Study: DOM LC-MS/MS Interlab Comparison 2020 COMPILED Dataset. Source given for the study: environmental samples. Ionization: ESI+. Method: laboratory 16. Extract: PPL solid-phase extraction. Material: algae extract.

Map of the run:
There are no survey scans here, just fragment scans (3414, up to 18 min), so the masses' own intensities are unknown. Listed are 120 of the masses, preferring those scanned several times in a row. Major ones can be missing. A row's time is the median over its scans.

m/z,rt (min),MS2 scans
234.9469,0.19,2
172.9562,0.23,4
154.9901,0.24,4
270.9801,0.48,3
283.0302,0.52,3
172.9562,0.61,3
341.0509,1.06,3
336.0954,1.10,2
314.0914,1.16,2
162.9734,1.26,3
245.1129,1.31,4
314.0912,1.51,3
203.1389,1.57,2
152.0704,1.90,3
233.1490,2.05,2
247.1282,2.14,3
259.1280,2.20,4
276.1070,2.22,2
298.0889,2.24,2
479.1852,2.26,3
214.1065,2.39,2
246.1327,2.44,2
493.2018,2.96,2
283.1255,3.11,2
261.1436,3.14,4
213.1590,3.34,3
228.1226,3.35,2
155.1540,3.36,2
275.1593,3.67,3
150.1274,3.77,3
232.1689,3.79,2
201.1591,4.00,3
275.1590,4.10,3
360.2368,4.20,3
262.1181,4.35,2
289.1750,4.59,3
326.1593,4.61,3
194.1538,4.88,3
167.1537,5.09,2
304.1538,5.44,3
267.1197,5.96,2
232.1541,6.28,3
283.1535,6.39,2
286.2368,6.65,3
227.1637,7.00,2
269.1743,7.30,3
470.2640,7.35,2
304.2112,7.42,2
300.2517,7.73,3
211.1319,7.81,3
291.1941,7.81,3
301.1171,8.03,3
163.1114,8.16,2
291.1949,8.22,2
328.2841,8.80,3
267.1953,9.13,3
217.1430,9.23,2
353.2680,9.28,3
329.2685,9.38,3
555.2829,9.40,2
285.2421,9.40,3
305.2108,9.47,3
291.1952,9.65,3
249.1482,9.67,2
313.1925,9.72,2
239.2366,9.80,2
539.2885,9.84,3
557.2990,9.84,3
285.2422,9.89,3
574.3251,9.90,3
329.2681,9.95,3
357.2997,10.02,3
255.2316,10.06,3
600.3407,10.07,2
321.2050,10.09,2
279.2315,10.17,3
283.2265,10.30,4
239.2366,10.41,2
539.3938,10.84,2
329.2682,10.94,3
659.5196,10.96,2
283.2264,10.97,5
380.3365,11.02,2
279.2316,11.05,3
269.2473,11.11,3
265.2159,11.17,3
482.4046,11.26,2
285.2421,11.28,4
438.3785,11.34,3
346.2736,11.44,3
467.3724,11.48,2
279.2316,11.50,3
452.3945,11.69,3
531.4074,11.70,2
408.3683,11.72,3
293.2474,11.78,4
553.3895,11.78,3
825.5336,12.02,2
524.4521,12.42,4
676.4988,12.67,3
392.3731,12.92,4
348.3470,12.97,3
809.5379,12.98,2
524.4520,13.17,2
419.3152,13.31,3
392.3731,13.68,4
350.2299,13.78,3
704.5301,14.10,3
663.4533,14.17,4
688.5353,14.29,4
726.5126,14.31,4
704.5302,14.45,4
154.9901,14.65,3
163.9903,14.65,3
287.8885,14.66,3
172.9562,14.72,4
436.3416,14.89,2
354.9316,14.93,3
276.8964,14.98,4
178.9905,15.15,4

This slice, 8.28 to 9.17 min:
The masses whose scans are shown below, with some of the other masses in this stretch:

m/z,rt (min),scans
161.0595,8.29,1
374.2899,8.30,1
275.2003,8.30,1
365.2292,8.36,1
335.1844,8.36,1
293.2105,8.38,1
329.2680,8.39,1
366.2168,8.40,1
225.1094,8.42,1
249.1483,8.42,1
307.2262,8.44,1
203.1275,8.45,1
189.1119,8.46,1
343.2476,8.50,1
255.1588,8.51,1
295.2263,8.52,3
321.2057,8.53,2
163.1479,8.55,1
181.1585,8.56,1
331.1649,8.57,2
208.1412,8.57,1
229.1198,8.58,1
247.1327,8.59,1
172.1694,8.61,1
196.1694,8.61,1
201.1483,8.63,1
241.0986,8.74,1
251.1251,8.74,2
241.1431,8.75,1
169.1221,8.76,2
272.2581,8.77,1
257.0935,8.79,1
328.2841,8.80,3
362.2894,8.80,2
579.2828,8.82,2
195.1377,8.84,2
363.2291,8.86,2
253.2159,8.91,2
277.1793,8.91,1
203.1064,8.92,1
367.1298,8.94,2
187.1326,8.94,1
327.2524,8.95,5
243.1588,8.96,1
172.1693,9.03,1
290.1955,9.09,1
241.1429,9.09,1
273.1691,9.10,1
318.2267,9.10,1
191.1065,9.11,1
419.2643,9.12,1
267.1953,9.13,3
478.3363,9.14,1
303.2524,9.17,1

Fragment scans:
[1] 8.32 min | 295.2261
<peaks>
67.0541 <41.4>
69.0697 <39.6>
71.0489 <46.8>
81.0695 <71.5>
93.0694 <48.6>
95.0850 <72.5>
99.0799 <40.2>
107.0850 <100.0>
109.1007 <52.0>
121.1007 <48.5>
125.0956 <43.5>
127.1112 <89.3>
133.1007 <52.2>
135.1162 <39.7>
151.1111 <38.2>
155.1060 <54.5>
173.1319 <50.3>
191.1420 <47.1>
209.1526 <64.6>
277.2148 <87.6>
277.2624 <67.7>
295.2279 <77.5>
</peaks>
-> Level 3: C18H30O3 | [M+H]+ | FA 18:3;O or isomer. (fatty acid).
Assigned peaks:
- 295.2279 = C18H31O3+ precursor
- 277.2148 = C18H29O2+ (H2O lost)
- 151.1111 = C10H15O+
- 135.1162 = C10H15+
- 133.1007 = C10H13+
- 125.0956 = C8H13O+
- 121.1007 = C9H13+
- 109.1007 = C8H13+
- 107.0850 = C8H11+
- 99.0799 = C6H11O+
- 95.0850 = C7H11+
- 93.0694 = C7H9+
- 81.0695 = C6H9+
- 71.0489 = C4H7O+
- 69.0697 = C5H9+
- 67.0541 = C5H7+

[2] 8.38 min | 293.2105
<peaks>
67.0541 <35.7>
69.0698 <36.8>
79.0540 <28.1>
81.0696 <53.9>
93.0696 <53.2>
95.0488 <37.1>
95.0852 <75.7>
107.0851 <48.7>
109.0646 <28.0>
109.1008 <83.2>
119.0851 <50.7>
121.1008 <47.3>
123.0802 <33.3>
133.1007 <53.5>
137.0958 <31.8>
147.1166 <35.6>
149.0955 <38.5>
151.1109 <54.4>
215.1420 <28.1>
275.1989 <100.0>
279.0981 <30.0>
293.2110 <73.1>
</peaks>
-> Ion formula C18H29O3+; adduct and structure open. (p = 1.00).
Assigned peaks:
- 293.2110 = C18H29O3+ precursor
- 215.1420 = C15H19O+
- 151.1109 = C10H15O+
- 149.0955 = C10H13O+
- 147.1166 = C11H15+
- 137.0958 = C9H13O+
- 133.1007 = C10H13+
- 123.0802 = C8H11O+
- 121.1008 = C9H13+
- 119.0851 = C9H11+
- 109.1008 = C8H13+
- 109.0646 = C7H9O+
- 107.0851 = C8H11+
- 95.0852 = C7H11+
- 95.0488 = C6H7O+
- 93.0696 = C7H9+
- 81.0696 = C6H9+
- 79.0540 = C6H7+
- 69.0698 = C5H9+
- 67.0541 = C5H7+

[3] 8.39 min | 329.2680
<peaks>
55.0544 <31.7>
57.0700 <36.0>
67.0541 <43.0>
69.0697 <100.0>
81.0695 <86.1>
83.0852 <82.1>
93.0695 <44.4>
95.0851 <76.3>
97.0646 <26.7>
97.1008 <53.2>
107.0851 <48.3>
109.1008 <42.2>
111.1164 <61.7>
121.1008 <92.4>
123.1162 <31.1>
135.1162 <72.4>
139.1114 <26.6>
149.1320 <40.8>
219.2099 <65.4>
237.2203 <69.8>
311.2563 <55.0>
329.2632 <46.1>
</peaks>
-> Lipid MG 16:1 (C19H36O4, [M+H]+); chains and positions are not fixed. (p = 0.98).
Assigned peaks:
- 311.2563 = C19H35O3+ (H2O lost)
- 237.2203 = C16H29O+ (C3H8O3 lost)
- 219.2099 = C16H27+
- 149.1320 = C11H17+
- 139.1114 = C9H15O+
- 135.1162 = C10H15+
- 123.1162 = C9H15+
- 121.1008 = C9H13+
- 111.1164 = C8H15+
- 109.1008 = C8H13+
- 107.0851 = C8H11+
- 97.1008 = C7H13+
- 97.0646 = C6H9O+
- 95.0851 = C7H11+
- 93.0695 = C7H9+
- 83.0852 = C6H11+
- 81.0695 = C6H9+
- 69.0697 = C5H9+
- 67.0541 = C5H7+
- 57.0700 = C4H9+
- 55.0544 = C4H7+

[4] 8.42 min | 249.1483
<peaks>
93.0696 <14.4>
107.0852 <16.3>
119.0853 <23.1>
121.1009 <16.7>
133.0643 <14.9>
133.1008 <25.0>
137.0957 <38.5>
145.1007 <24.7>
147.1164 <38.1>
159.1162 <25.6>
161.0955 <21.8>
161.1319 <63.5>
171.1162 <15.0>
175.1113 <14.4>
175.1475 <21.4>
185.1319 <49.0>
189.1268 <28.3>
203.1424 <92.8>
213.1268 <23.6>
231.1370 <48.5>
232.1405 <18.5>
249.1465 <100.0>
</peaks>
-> Ion formula C15H21O3+; adduct and structure open. (p = 1.00). Class: Prenol lipids.
Assigned peaks:
- 249.1465 = C15H21O3+ precursor
- 231.1370 = C15H19O2+ (H2O lost)
- 213.1268 = C15H17O+ (2 H2O lost)
- 203.1424 = C14H19O+ (CH2O2 lost)
- 189.1268 = C13H17O+ (C2H4O2 lost)
- 185.1319 = C14H17+ (CH2O2 + H2O lost)
- 175.1475 = C13H19+ (C2H2O3 lost)
- 175.1113 = C12H15O+ (C3H6O2 lost)
- 171.1162 = C13H15+ (C2H6O3 lost)
- 161.1319 = C12H17+ (C3H4O3 lost)
- 161.0955 = C11H13O+ (C4H8O2 lost)
- 159.1162 = C12H15+ (C3H6O3 lost)
- 147.1164 = C11H15+
- 145.1007 = C11H13+
- 137.0957 = C9H13O+
- 133.1008 = C10H13+
- 133.0643 = C9H9O+
- 121.1009 = C9H13+
- 119.0853 = C9H11+
- 107.0852 = C8H11+
- 93.0696 = C7H9+

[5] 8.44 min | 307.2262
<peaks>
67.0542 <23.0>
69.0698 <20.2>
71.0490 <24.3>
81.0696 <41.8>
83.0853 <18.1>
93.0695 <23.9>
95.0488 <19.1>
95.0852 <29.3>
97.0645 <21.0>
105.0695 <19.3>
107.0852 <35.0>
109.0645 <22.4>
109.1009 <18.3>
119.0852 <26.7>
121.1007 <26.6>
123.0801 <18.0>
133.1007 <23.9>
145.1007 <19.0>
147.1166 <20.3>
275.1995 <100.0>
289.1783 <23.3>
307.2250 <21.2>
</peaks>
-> Ion formula C19H31O3+; adduct and structure open. (p = 1.00).
Assigned peaks:
- 307.2250 = C19H31O3+ precursor
- 275.1995 = C18H27O2+ (CH4O lost)
- 147.1166 = C11H15+
- 145.1007 = C11H13+
- 133.1007 = C10H13+
- 123.0801 = C8H11O+
- 121.1007 = C9H13+
- 119.0852 = C9H11+
- 109.1009 = C8H13+
- 109.0645 = C7H9O+
- 107.0852 = C8H11+
- 105.0695 = C8H9+
- 97.0645 = C6H9O+
- 95.0852 = C7H11+
- 95.0488 = C6H7O+
- 93.0695 = C7H9+
- 83.0853 = C6H11+
- 81.0696 = C6H9+
- 71.0490 = C4H7O+
- 69.0698 = C5H9+
- 67.0542 = C5H7+
Ranked candidates for C19H30O3 [M+H]+:
- 0.10 CCC=CCC1C(=O)C=CC1CCCCCCCC(=O)OC
- 0.90 other

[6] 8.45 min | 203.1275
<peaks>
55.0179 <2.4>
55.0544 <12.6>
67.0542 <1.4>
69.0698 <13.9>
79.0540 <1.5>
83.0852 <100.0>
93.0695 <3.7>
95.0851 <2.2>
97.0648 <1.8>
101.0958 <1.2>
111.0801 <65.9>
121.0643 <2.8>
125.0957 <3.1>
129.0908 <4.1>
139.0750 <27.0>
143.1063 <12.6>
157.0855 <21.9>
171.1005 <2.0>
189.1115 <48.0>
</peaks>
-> C10H19O4+; most likely C10H18O4 as [M+H]+. No structure assigned. (p = 0.98). Class: Fatty Acyls.
Assigned peaks:
- 189.1115 = C9H17O4+ (CH2 lost)
- 157.0855 = C8H13O3+ (C2H6O lost)
- 143.1063 = C8H15O2+ (C2H4O2 lost)
- 139.0750 = C8H11O2+
- 129.0908 = C7H13O2+ (C3H6O2 lost)
- 111.0801 = C7H11O+ (C3H8O3 lost)
- 83.0852 = C6H11+
- 69.0698 = C5H9+
- 55.0544 = C4H7+
Ranked candidates for C10H18O4 [M+H]+:
- 0.18 8-ethoxy-8-oxooctanoic acid, CCOC(=O)CCCCCCC(=O)O
- 0.13 Dimethyl suberate, COC(=O)CCCCCCC(=O)OC
- 0.09 Sebacic acid, O=C(O)CCCCCCCCC(=O)O
- 0.08 COC(=O)CCCCCCCC(=O)O
- 0.52 other

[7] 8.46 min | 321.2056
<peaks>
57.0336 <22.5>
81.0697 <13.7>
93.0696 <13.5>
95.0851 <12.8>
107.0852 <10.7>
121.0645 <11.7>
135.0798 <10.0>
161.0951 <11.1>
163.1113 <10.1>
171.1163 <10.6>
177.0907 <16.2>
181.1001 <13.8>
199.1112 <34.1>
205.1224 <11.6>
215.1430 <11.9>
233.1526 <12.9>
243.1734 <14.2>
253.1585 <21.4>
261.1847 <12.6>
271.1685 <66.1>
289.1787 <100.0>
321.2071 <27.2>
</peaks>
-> C19H29O4+; most likely C19H28O4 as [M+H]+. No structure assigned. (p = 0.84). Class: Fatty Acyls.
Assigned peaks:
- 321.2071 = C19H29O4+ precursor
- 289.1787 = C18H25O3+ (CH4O lost)
- 271.1685 = C18H23O2+
- 261.1847 = C17H25O2+ (C2H4O2 lost)
- 253.1585 = C18H21O+
- 243.1734 = C17H23O+ (C2H6O3 lost)
- 233.1526 = C15H21O2+ (C4H8O2 lost)
- 215.1430 = C15H19O+
- 205.1224 = C13H17O2+
- 177.0907 = C11H13O2+
- 171.1163 = C13H15+
- 163.1113 = C11H15O+
- 161.0951 = C11H13O+
- 135.0798 = C9H11O+
- 121.0645 = C8H9O+
- 107.0852 = C8H11+
- 95.0851 = C7H11+
- 93.0696 = C7H9+
- 81.0697 = C6H9+
- 57.0336 = C3H5O+

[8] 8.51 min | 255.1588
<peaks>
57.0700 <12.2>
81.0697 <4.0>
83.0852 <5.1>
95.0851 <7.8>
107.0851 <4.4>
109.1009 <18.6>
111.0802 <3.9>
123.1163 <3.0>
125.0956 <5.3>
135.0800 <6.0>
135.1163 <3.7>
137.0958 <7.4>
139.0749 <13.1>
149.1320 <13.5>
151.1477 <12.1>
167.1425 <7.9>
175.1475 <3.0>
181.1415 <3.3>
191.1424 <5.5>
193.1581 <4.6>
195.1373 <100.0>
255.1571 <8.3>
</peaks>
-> Ion formula C14H23O4+; adduct and structure open. (p = 0.99).
Assigned peaks:
- 255.1571 = C14H23O4+ precursor
- 195.1373 = C12H19O2+ (C2H4O2 lost)
- 193.1581 = C13H21O+ (CH2O3 lost)
- 191.1424 = C13H19O+ (CH2O2 + H2O lost)
- 167.1425 = C11H19O+ (C3H4O3 lost)
- 151.1477 = C11H19+
- 149.1320 = C11H17+
- 139.0749 = C8H11O2+
- 137.0958 = C9H13O+
- 135.0800 = C9H11O+
- 125.0956 = C8H13O+
- 109.1009 = C8H13+
- 107.0851 = C8H11+
- 95.0851 = C7H11+
- 83.0852 = C6H11+
- 81.0697 = C6H9+
- 57.0700 = C4H9+

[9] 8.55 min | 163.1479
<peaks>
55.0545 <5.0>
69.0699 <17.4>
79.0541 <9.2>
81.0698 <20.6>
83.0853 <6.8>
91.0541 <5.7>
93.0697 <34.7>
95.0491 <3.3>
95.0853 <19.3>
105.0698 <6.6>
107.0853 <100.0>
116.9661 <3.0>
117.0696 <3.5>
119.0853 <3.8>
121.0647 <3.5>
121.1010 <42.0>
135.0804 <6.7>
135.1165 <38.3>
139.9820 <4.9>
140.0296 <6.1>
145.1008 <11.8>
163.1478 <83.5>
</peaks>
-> Ion formula C12H19+; adduct and structure open. (p = 1.00).
Assigned peaks:
- 163.1478 = C12H19+ precursor
- 135.1165 = C10H15+ (C2H4 lost)
- 121.1010 = C9H13+ (C3H6 lost)
- 107.0853 = C8H11+ (C4H8 lost)
- 105.0698 = C8H9+ (C4H10 lost)
- 95.0853 = C7H11+ (C5H8 lost)
- 93.0697 = C7H9+ (C5H10 lost)
- 91.0541 = C7H7+ (C5H12 lost)
- 83.0853 = C6H11+ (C6H8 lost)
- 81.0698 = C6H9+ (C6H10 lost)
- 79.0541 = C6H7+ (C6H12 lost)
- 69.0699 = C5H9+ (C7H10 lost)
- 55.0545 = C4H7+

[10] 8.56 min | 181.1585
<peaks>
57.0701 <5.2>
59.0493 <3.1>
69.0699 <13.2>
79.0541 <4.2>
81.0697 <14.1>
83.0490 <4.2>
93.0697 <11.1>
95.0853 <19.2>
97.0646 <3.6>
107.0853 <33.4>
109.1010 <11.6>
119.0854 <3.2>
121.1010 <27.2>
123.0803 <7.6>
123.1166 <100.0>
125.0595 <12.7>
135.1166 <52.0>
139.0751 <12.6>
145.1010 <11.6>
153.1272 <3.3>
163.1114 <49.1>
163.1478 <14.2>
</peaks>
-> C12H21O+; most likely C12H20O as [M+H]+. No structure assigned. (p = 0.74).
Assigned peaks:
- 163.1478 = C12H19+ (H2O lost)
- 135.1166 = C10H15+ (C2H6O lost)
- 123.1166 = C9H15+ (C3H6O lost)
- 123.0803 = C8H11O+ (C4H10 lost)
- 121.1010 = C9H13+ (C3H8O lost)
- 109.1010 = C8H13+ (C4H8O lost)
- 107.0853 = C8H11+ (C4H10O lost)
- 95.0853 = C7H11+ (C5H10O lost)
- 93.0697 = C7H9+ (C5H12O lost)
- 83.0490 = C5H7O+ (C7H14 lost)
- 81.0697 = C6H9+
- 79.0541 = C6H7+
- 69.0699 = C5H9+
- 57.0701 = C4H9+

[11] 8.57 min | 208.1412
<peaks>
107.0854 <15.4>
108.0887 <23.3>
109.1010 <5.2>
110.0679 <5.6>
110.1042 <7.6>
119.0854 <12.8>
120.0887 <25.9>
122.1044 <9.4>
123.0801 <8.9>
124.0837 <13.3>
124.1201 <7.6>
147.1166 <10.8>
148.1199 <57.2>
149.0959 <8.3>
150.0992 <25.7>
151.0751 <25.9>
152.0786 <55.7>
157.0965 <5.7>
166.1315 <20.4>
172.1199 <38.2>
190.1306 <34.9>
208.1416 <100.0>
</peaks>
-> Ion formula C13H19O2+; adduct and structure open. The selected precursor is its M+1 isotope peak.

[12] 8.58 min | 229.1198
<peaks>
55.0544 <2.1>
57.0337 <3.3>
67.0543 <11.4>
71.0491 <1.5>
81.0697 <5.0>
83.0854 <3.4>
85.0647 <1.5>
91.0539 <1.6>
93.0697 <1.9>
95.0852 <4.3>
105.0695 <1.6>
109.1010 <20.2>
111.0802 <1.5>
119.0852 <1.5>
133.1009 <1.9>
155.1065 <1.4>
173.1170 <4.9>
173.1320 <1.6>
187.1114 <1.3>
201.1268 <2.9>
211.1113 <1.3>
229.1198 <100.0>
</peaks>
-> Ion formula C13H18NaO2+; adduct and structure open. Another ion of the same compound would help confirm this. (p = 0.96).
Assigned peaks:
- 229.1198 = C13H18NaO2+ precursor
- 187.1114 = C13H15O+
- 155.1065 = C9H15O2+ (C4H3Na lost)
- 133.1009 = C10H13+ (C3H5NaO2 lost)
- 119.0852 = C9H11+
- 111.0802 = C7H11O+
- 109.1010 = C8H13+
- 105.0695 = C8H9+
- 95.0852 = C7H11+
- 93.0697 = C7H9+
- 91.0539 = C7H7+
- 85.0647 = C5H9O+
- 83.0854 = C6H11+
- 81.0697 = C6H9+
- 71.0491 = C4H7O+
- 67.0543 = C5H7+
- 57.0337 = C3H5O+
- 55.0544 = C4H7+

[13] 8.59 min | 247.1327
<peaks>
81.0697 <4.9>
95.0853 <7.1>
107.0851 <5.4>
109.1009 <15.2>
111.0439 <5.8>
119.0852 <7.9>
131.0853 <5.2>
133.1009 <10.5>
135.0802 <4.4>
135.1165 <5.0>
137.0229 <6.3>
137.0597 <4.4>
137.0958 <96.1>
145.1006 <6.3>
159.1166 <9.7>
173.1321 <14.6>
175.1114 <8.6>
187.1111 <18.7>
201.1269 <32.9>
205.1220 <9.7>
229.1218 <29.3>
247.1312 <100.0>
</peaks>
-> Ion formula C15H19O3+; adduct and structure open. (p = 1.00).
Assigned peaks:
- 247.1312 = C15H19O3+ precursor
- 229.1218 = C15H17O2+ (H2O lost)
- 205.1220 = C13H17O2+ (C2H2O lost)
- 201.1269 = C14H17O+ (CH2O2 lost)
- 187.1111 = C13H15O+ (C2H4O2 lost)
- 175.1114 = C12H15O+ (C3H4O2 lost)
- 173.1321 = C13H17+ (C2H2O3 lost)
- 159.1166 = C12H15+ (C3H4O3 lost)
- 145.1006 = C11H13+
- 137.0958 = C9H13O+
- 137.0597 = C8H9O2+
- 137.0229 = C7H5O3+
- 135.1165 = C10H15+
- 135.0802 = C9H11O+
- 133.1009 = C10H13+
- 131.0853 = C10H11+
- 119.0852 = C9H11+
- 111.0439 = C6H7O2+
- 109.1009 = C8H13+
- 107.0851 = C8H11+
- 95.0853 = C7H11+
- 81.0697 = C6H9+

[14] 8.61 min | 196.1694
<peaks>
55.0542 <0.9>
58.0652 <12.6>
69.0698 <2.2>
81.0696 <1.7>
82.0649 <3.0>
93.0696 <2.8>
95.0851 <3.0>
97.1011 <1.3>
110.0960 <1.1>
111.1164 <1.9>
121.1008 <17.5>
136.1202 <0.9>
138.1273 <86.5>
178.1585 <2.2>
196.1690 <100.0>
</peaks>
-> Ion formula C12H22NO+; adduct and structure open. (p = 1.00).
Assigned peaks:
- 196.1690 = C12H22NO+ precursor
- 138.1273 = C9H16N+ (C3H6O lost)
- 121.1008 = C9H13+ (C3H9NO lost)
- 58.0652 = C3H8N+

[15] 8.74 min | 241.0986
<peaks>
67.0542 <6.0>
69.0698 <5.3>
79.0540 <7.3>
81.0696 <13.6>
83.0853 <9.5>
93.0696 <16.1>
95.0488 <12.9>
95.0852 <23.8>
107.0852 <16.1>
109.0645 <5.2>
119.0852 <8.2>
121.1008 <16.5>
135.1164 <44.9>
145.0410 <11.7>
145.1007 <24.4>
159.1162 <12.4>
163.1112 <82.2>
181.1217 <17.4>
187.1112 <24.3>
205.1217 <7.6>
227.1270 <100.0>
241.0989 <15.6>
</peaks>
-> Ion formula C13H18ClO2+; adduct and structure open. This scan alone may not settle the call. (p = 0.97).
Assigned peaks:
- 241.0989 = C13H18ClO2+ precursor
- 205.1217 = C13H17O2+ (HCl lost)
- 187.1112 = C13H15O+
- 181.1217 = C11H17O2+ (C2HCl lost)
- 163.1112 = C11H15O+ (C2H3ClO lost)
- 159.1162 = C12H15+ (CH3ClO2 lost)
- 145.1007 = C11H13+ (C2H5ClO2 lost)
- 145.0410 = C7H10ClO+ (C6H8O lost)
- 135.1164 = C10H15+
- 121.1008 = C9H13+
- 119.0852 = C9H11+
- 109.0645 = C7H9O+
- 107.0852 = C8H11+
- 95.0852 = C7H11+
- 95.0488 = C6H7O+
- 93.0696 = C7H9+
- 83.0853 = C6H11+
- 81.0696 = C6H9+
- 79.0540 = C6H7+
- 69.0698 = C5H9+
- 67.0542 = C5H7+

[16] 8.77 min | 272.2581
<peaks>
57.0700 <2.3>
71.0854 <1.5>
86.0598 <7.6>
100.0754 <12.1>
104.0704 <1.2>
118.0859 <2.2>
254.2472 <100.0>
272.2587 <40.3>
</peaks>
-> C16H34NO2+; most likely C16H33NO2 as [M+H]+. No structure assigned. (p = 0.81).
Assigned peaks:
- 272.2587 = C16H34NO2+ precursor
- 254.2472 = C16H32NO+ (H2O lost)
- 100.0754 = C5H10NO+
- 86.0598 = C4H8NO+
Ranked candidates for C16H33NO2 [M+H]+:
- 0.11 CCCCCCCCCCCCN1CCOC(O)C1 (in silico)
- 0.89 other

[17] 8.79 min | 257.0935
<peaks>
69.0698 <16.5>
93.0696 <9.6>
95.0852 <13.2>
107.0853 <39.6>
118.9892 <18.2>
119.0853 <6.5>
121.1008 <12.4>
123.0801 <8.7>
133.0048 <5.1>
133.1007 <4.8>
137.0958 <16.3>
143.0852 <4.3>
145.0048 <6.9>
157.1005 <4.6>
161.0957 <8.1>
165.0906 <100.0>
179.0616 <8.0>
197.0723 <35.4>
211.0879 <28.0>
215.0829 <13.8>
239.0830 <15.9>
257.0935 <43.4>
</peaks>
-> Ion formula C13H18ClO3+; adduct and structure open. (p = 0.94).
Assigned peaks:
- 257.0935 = C13H18ClO3+ precursor
- 239.0830 = C13H16ClO2+ (H2O lost)
- 215.0829 = C11H16ClO2+ (C2H2O lost)
- 211.0879 = C12H16ClO+ (CH2O2 lost)
- 197.0723 = C11H14ClO+ (C2H4O2 lost)
- 179.0616 = C11H12Cl+ (C2H6O3 lost)
- 165.0906 = C10H13O2+ (C3H5ClO lost)
- 161.0957 = C11H13O+ (C2H5ClO2 lost)
- 157.1005 = C12H13+
- 145.0048 = C6H6ClO2+
- 143.0852 = C11H11+
- 137.0958 = C9H13O+
- 133.1007 = C10H13+
- 133.0048 = C5H6ClO2+
- 123.0801 = C8H11O+
- 121.1008 = C9H13+
- 119.0853 = C9H11+
- 118.9892 = C4H4ClO2+
- 107.0853 = C8H11+
- 95.0852 = C7H11+
- 93.0696 = C7H9+
- 69.0698 = C5H9+

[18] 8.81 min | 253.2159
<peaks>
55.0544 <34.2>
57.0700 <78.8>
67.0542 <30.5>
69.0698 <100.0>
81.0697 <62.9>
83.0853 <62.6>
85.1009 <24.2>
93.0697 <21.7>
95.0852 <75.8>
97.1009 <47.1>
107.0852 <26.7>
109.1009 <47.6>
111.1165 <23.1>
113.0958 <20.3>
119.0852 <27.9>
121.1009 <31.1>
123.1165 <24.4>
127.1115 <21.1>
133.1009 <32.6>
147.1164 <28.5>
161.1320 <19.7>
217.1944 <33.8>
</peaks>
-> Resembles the [M+H]+ spectrum of FA 18:1 (m/z 283.2632); the precursor differs by -C2H6. So [M+H]+ of C16H28O2. The formula is firmer than the structure.
Assigned peaks:
- 217.1944 = C16H25+ (2 H2O lost)
- 133.1009 = C10H13+
- 127.1115 = C8H15O+
- 123.1165 = C9H15+
- 121.1009 = C9H13+
- 119.0852 = C9H11+
- 113.0958 = C7H13O+
- 111.1165 = C8H15+
- 109.1009 = C8H13+
- 107.0852 = C8H11+
- 97.1009 = C7H13+
- 95.0852 = C7H11+
- 93.0697 = C7H9+
- 85.1009 = C6H13+
- 83.0853 = C6H11+
- 81.0697 = C6H9+
- 69.0698 = C5H9+
- 67.0542 = C5H7+
- 57.0700 = C4H9+
- 55.0544 = C4H7+

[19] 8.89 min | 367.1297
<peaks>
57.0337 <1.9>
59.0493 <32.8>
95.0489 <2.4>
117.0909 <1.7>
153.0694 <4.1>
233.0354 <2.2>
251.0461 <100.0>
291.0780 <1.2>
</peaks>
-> C18H24O6P+; most likely C18H23O6P as [M+H]+. No structure assigned. (p = 0.98). Class: Organic phosphoric acids and derivatives.
Assigned peaks:
- 251.0461 = C12H12O4P+
- 153.0694 = C12H9+
- 59.0493 = C3H7O+

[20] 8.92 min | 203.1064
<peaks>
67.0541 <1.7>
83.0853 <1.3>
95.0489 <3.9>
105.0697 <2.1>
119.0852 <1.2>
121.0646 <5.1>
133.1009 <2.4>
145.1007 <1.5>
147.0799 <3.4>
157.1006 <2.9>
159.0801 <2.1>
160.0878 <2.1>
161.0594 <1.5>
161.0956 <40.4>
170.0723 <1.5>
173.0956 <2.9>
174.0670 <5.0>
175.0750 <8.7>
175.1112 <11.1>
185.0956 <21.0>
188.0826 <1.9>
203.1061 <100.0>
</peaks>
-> Ion formula C13H15O2+; adduct and structure open. (p = 0.97).
Assigned peaks:
- 203.1061 = C13H15O2+ precursor
- 185.0956 = C13H13O+ (H2O lost)
- 175.1112 = C12H15O+ (CO lost)
- 175.0750 = C11H11O2+ (C2H4 lost)
- 174.0670 = C11H10O2+•
- 173.0956 = C12H13O+ (CH2O lost)
- 161.0956 = C11H13O+ (C2H2O lost)
- 159.0801 = C11H11O+ (C2H4O lost)
- 157.1006 = C12H13+ (CH2O2 lost)
- 147.0799 = C10H11O+ (C3H4O lost)
- 133.1009 = C10H13+ (C3H2O2 lost)
- 121.0646 = C8H9O+ (C5H6O lost)
- 105.0697 = C8H9+ (C5H6O2 lost)
- 95.0489 = C6H7O+
- 67.0541 = C5H7+

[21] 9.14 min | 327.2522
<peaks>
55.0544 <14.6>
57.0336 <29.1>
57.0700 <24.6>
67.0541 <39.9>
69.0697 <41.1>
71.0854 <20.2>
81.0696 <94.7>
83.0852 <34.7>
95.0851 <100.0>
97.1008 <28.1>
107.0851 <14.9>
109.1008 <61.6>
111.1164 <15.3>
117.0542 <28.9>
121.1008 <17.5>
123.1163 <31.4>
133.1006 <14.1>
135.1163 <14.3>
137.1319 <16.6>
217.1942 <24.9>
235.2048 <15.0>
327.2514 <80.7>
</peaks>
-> Ion formula C19H35O4+; adduct and structure open. (p = 1.00).
Assigned peaks:
- 327.2514 = C19H35O4+ precursor
- 235.2048 = C16H27O+ (C3H8O3 lost)
- 217.1942 = C16H25+
- 137.1319 = C10H17+
- 135.1163 = C10H15+
- 133.1006 = C10H13+
- 123.1163 = C9H15+
- 121.1008 = C9H13+
- 117.0542 = C5H9O3+
- 111.1164 = C8H15+
- 109.1008 = C8H13+
- 107.0851 = C8H11+
- 97.1008 = C7H13+
- 95.0851 = C7H11+
- 83.0852 = C6H11+
- 81.0696 = C6H9+
- 71.0854 = C5H11+
- 69.0697 = C5H9+
- 67.0541 = C5H7+
- 57.0700 = C4H9+
- 57.0336 = C3H5O+
- 55.0544 = C4H7+

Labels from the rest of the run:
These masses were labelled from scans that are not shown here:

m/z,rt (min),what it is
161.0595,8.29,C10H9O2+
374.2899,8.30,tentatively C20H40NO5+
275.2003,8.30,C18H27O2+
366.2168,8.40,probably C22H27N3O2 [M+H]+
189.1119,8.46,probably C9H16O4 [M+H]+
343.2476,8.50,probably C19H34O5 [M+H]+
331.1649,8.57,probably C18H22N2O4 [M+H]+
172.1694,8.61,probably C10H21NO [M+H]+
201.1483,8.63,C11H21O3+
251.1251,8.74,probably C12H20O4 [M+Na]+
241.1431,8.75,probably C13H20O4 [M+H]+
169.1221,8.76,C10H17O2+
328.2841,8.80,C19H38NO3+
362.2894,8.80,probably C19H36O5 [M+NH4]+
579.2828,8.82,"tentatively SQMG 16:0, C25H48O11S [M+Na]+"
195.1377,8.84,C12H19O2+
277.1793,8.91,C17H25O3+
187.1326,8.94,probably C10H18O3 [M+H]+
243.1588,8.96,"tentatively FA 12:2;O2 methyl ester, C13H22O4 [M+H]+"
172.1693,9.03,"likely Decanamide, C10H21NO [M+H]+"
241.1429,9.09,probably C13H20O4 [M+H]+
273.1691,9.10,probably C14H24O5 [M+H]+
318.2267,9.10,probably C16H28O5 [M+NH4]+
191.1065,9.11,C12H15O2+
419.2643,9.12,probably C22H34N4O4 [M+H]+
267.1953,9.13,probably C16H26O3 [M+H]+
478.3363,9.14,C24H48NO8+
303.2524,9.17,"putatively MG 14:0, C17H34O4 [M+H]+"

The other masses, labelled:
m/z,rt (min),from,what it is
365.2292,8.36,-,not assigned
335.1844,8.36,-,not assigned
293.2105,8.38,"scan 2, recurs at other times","C18H29O3+ (perhaps background, or a peak's tail)"
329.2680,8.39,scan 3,"MG 16:1, C19H36O4 [M+H]+"
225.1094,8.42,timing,probably [M+Na]+ of the molecule that gives 203.1275 (C10H18O4)
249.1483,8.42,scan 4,C15H21O3+
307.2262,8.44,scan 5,C19H31O3+
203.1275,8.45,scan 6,probably C10H18O4 [M+H]+
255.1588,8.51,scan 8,C14H23O4+
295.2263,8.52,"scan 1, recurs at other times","tentatively FA 18:3;O or an isomer, C18H30O3 [M+H]+ (perhaps background, or a peak's tail)"
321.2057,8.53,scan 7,probably C19H28O4 [M+H]+
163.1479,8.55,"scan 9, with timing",probably [M+H-H2O]+ of the molecule that gives 181.1585 (C12H20O)
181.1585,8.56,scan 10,probably C12H20O [M+H]+
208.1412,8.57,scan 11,perhaps an isotope peak of C13H19O2+
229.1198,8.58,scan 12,probably C13H18NaO2+
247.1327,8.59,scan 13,C15H19O3+
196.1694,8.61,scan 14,C12H22NO+
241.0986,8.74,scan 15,probably C13H18ClO2+
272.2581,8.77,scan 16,probably C16H33NO2 [M+H]+
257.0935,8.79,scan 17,C13H18ClO3+
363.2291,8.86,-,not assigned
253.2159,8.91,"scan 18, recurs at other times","probably C16H28O2 [M+H]+ (perhaps background, or a peak's tail)"
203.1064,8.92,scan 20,C13H15O2+
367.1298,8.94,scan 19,probably C18H23O6P [M+H]+
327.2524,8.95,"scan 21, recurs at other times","C19H35O4+ (perhaps background, or a peak's tail)"
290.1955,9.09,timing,probably [M+NH4]+ of the molecule that gives 273.1691 (C14H24O5)

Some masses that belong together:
- At 8.45 min, 2 masses probably come from one molecule, C10H18O4: 203.1275 [M+H]+ and 225.1094 [M+Na]+.
- At 8.56 min, 2 masses probably come from one molecule, C12H20O: 181.1585 [M+H]+ and 163.1479 [M+H-H2O]+.
- At 9.10 min, 2 masses probably come from one molecule, C14H24O5: 273.1691 [M+H]+ and 290.1955 [M+NH4]+.